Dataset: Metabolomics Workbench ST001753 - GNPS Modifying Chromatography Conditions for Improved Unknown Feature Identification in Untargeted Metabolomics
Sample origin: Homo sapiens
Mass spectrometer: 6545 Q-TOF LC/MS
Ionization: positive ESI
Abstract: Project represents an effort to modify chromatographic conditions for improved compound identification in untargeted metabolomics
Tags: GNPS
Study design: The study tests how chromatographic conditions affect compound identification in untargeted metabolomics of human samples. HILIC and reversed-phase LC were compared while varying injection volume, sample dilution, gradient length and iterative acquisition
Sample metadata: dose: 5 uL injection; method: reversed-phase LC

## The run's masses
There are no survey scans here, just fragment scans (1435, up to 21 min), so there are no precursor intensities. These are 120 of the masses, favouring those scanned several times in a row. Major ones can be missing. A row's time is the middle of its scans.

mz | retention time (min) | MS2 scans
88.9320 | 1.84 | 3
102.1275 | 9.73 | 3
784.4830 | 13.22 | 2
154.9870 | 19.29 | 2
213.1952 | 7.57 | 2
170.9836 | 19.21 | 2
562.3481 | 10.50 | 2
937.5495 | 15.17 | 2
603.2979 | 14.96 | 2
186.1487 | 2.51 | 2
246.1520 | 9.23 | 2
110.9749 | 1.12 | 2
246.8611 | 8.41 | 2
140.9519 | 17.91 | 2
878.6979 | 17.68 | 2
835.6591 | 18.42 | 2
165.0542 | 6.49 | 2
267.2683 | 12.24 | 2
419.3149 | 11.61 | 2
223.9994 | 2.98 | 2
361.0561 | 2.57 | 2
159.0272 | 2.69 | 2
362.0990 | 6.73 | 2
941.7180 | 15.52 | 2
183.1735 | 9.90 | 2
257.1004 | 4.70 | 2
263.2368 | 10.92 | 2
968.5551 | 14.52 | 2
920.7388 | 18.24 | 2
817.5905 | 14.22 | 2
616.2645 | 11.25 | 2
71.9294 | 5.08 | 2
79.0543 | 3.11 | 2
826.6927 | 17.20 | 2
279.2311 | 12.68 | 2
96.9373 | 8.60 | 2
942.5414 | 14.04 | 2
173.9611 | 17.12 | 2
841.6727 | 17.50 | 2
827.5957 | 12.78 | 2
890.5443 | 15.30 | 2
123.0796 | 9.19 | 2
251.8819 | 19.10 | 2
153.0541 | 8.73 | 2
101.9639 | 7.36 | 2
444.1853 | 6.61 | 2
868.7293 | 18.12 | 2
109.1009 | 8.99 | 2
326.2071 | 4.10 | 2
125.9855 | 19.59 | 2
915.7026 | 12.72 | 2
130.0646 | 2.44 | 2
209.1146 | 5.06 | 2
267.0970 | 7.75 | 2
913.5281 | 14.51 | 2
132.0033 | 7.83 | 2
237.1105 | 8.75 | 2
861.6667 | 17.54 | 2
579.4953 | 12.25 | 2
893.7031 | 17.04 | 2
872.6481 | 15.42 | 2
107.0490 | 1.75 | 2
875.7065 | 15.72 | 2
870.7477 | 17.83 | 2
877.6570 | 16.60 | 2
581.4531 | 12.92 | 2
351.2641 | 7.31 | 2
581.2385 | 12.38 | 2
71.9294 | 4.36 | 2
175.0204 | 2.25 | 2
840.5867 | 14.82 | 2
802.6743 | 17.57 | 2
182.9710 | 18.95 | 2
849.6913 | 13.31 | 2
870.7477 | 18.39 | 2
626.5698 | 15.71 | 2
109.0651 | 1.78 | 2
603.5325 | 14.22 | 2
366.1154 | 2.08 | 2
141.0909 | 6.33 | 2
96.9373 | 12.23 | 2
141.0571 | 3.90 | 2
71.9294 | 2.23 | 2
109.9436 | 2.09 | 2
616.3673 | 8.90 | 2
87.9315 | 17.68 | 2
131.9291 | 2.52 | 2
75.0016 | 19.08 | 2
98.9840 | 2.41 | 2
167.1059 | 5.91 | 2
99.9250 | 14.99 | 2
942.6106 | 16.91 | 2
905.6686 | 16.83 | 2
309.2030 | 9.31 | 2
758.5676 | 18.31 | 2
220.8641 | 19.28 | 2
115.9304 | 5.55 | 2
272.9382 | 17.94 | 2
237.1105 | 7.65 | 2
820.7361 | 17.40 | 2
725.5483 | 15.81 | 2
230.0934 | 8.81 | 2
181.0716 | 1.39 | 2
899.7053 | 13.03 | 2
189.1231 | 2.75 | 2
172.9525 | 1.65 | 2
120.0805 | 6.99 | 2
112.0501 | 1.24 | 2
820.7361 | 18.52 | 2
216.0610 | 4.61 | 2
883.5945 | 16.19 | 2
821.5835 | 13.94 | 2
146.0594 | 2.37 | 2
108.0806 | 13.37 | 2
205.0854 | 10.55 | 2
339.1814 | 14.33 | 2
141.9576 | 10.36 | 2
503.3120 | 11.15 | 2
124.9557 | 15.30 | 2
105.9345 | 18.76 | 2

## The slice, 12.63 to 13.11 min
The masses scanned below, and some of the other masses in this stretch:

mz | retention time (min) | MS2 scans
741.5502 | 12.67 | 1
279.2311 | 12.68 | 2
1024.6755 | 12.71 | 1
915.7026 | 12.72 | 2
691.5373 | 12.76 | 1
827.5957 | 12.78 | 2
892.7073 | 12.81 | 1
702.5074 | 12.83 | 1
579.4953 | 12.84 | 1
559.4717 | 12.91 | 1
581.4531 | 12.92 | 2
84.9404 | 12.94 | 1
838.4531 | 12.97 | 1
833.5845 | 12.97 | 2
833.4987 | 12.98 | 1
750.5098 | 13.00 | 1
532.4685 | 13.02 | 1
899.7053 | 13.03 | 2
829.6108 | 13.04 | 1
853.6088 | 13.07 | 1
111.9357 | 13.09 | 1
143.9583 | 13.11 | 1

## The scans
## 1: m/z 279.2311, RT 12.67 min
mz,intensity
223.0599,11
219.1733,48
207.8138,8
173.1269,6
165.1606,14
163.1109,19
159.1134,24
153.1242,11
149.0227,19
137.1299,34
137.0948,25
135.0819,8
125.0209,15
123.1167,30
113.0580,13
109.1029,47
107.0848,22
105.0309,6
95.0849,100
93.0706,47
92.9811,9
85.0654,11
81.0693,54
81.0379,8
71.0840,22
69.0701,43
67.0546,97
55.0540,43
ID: Ion formula C18H31O2+; adduct and structure open. (p = 1.00).
Assigned peaks:
  55.0540 = C4H7+
  67.0546 = C5H7+
  69.0701 = C5H9+
  81.0693 = C6H9+ loss of C12H22O2
  85.0654 = C5H9O+ loss of C13H22O
  93.0706 = C7H9+ loss of C11H22O2
  95.0849 = C7H11+ loss of C11H20O2
  107.0848 = C8H11+ loss of C10H20O2
  123.1167 = C9H15+ loss of C9H16O2
  137.0948 = C9H13O+ loss of C9H18O
  163.1109 = C11H15O+ loss of C7H16O
  219.1733 = C15H23O+ loss of C3H8O

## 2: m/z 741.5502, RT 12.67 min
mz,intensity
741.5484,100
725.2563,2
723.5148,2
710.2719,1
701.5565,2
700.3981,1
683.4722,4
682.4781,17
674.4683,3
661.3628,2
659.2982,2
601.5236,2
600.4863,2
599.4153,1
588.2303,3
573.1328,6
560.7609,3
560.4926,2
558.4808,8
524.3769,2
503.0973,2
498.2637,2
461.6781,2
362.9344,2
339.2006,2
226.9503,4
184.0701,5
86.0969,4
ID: Tentatively the lipid SM 34:1;O3 (C39H79N2O7P, [M+Na]+). (p = 0.57).
Assigned peaks:
  86.0969 = C5H12N+
  599.4153 = C30H61N2NaO6P+ loss of C9H18O
  682.4781 = C36H70NNaO7P+ loss of C3H9N
  683.4722 = C35H69N2NaO7P+ loss of C4H10
  741.5484 = C39H79N2NaO7P+ precursor

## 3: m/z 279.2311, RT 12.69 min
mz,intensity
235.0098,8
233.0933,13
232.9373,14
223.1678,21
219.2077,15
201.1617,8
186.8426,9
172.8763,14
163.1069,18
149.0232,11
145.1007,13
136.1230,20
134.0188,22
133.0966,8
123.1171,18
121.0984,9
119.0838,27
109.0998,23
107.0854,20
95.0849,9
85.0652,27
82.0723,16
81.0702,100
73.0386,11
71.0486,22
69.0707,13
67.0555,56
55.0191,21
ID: Best ion formula, uncertain: C18H31O2+.

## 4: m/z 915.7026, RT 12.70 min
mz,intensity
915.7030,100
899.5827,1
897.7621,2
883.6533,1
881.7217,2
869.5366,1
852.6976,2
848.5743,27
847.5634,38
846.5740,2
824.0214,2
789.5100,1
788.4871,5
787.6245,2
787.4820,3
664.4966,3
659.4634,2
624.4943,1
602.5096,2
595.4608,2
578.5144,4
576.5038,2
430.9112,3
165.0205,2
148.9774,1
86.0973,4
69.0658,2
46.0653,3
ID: Low-mass fragments fit 86.0973 C5H12N+, 46.0653 C2H8N+.

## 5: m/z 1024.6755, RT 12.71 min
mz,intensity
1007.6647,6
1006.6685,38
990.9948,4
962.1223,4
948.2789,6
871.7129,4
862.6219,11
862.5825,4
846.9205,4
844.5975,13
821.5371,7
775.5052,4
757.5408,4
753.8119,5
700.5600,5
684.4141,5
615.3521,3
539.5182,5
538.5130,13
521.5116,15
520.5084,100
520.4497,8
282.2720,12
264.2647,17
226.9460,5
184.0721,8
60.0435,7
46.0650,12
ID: C52H98NO18+; most likely C52H97NO18 as [M+H]+. No structure assigned. Much of the strong signal is not assigned to this ion.

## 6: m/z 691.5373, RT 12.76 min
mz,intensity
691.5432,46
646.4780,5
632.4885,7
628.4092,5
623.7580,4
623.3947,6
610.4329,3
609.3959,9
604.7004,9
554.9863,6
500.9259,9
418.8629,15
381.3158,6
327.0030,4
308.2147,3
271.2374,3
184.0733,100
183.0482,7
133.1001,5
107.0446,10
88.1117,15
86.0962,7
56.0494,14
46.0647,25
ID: Tentatively the lipid SM 32:1;O3 (C37H75N2O7P, [M+H]+). (p = 0.57).
Assigned peaks:
  46.0647 = C2H8N+
  56.0494 = C3H6N+
  86.0962 = C5H12N+
  88.1117 = C5H14N+
  107.0446 = C2H7N2O3+
  133.1001 = C10H13+
  184.0733 = C5H15NO4P+
  646.4780 = C35H69NO7P+ loss of C2H7N
  691.5432 = C37H76N2O7P+ precursor

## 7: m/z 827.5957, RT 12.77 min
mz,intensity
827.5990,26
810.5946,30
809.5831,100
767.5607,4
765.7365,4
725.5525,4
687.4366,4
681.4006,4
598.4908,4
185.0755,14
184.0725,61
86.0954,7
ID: Neutral losses: H2O to 809.5831. Low-mass fragments fit 86.0954 C5H12N+.

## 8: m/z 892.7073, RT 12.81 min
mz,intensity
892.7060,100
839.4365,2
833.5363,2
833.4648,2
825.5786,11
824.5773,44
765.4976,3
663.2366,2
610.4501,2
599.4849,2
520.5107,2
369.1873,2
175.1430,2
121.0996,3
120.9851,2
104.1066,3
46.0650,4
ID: Low-mass fragments fit 104.1066 C5H14NO+, 46.0650 C2H8N+.

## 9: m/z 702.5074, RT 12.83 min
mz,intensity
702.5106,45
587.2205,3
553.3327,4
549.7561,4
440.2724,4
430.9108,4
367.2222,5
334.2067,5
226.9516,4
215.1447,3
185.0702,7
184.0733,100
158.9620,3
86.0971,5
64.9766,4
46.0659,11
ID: PC 30:2, C38H72NO8P, [M+H]+; phosphatidylcholine by its class-specific fragments.
Assigned peaks:
  46.0659 = C2H8N+
  86.0971 = C5H12N+
  184.0733 = C5H15NO4P+
  367.2222 = C17H36O6P+
  702.5106 = C38H73NO8P+ precursor

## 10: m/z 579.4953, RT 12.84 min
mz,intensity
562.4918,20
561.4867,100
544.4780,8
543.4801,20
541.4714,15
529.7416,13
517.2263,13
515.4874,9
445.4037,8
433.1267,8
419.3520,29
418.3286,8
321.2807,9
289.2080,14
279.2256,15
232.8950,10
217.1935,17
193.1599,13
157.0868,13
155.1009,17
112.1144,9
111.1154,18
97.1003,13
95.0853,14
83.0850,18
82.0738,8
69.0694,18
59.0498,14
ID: Best ion formula, uncertain: C36H67O5+. (p = 0.54).
Assigned peaks:
  59.0498 = C3H7O+
  69.0694 = C5H9+
  83.0850 = C6H11+
  95.0853 = C7H11+
  97.1003 = C7H13+
  157.0868 = C8H13O3+
  193.1599 = C13H21O+
  217.1935 = C16H25+
  321.2807 = C21H37O2+
  419.3520 = C27H47O3+ loss of C9H20O2
  445.4037 = C30H53O2+ loss of C6H14O3
  543.4801 = C36H63O3+ loss of 2 H2O
  561.4867 = C36H65O4+ loss of H2O

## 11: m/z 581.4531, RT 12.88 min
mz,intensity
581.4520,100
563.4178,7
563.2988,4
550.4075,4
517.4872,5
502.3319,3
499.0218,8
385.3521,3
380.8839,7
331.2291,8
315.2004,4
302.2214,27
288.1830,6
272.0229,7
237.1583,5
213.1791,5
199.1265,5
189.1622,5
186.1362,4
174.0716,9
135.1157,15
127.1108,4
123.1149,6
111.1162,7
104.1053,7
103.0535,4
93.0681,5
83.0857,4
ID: Neutral losses: CH5N to 550.4075. Low-mass fragments fit 111.1162 C8H15+, 83.0857 C6H11+.

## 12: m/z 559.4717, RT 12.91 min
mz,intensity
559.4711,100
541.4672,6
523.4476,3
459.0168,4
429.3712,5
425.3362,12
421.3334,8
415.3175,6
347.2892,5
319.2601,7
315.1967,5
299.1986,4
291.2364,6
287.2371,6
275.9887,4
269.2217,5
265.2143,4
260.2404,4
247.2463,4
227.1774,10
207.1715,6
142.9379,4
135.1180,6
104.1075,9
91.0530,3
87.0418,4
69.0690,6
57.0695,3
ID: Best ion formula, uncertain: C36H63O4+.

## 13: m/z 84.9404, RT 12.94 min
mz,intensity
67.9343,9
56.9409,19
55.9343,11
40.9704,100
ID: Likely inorganic or metal-containing ion. (p = 0.80)

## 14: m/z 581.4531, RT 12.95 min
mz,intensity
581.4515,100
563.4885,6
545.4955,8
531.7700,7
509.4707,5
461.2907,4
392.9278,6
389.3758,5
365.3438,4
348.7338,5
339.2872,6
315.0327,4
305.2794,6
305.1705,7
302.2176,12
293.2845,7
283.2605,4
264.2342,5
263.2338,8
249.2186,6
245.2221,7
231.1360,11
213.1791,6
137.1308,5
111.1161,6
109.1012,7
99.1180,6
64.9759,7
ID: Low-mass fragments fit 111.1161 C8H15+, 109.1012 C8H13+.

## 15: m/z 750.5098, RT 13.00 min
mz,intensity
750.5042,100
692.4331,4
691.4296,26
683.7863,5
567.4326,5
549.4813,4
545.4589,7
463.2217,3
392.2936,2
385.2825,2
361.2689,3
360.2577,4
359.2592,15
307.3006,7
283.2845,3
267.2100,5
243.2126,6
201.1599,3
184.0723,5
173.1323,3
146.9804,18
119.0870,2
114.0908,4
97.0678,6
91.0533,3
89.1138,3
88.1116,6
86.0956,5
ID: Low-mass fragments fit 173.1323 C13H17+, 88.1116 C5H14N+, 86.0956 C5H12N+.

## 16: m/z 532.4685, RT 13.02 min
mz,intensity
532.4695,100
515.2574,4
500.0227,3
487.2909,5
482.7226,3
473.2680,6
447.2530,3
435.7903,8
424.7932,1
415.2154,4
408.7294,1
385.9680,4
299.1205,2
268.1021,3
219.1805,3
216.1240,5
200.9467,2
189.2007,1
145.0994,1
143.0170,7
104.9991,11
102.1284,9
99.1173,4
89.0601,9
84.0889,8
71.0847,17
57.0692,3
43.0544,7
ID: Low-mass fragments fit 102.1284 C6H16N+, 99.1173 C7H15+, 89.0601 C4H9O2+, 71.0847 C5H11+, 57.0692 C4H9+, 43.0544 C3H7+. Commonly read as 89.0601 (polyethylene glycol unit), though other structures fit.

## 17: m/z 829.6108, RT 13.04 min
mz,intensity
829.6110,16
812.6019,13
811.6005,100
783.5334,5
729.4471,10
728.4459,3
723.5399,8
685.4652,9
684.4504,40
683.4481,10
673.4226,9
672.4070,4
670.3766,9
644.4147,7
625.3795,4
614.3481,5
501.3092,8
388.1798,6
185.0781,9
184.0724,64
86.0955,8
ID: Best ion formula, uncertain: C45H86N2O9P+.
Assigned peaks:
  86.0955 = C5H12N+
  184.0724 = C5H15NO4P+
  501.3092 = C25H46N2O6P+
  673.4226 = C34H62N2O9P+ loss of C11H24
  683.4481 = C37H66NO8P+•
  684.4504 = C36H65N2O8P+•
  811.6005 = C45H84N2O8P+ loss of H2O
  829.6110 = C45H86N2O9P+ precursor

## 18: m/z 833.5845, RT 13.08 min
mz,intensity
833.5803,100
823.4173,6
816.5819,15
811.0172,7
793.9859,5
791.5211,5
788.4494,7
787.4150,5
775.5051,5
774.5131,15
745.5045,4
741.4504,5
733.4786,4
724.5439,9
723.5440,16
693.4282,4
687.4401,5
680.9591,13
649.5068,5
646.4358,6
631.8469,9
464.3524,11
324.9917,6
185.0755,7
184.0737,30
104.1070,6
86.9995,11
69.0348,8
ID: Neutral losses: C3H9N to 774.5131. Low-mass fragments fit 104.1070 C5H14NO+. Commonly read as 104.1070 (choline), though other structures fit.

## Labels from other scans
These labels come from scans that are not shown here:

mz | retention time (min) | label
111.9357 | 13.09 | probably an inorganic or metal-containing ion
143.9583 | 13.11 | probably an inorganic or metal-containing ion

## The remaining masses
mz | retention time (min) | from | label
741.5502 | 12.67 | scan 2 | tentatively SM 34:1;O3, C39H79N2O7P [M+Na]+
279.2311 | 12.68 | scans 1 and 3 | C18H31O2+
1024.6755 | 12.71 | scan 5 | probably C52H97NO18 [M+H]+ (the spectrum may be mixed)
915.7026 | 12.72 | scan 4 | unlabelled
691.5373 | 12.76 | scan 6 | tentatively SM 32:1;O3, C37H75N2O7P [M+H]+
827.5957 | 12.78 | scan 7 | unlabelled
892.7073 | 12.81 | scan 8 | unlabelled
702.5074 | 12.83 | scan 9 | PC 30:2, C38H72NO8P [M+H]+
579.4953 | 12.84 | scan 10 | tentatively C36H67O5+
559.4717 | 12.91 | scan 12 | tentatively C36H63O4+
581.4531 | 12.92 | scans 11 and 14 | unlabelled
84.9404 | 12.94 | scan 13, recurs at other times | probably an inorganic or metal-containing ion (perhaps background, or a peak's tail)
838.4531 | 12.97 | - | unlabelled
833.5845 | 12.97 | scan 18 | unlabelled
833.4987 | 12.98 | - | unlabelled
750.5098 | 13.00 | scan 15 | unlabelled
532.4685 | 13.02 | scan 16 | unlabelled
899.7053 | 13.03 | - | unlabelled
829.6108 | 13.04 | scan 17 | tentatively C45H86N2O9P+
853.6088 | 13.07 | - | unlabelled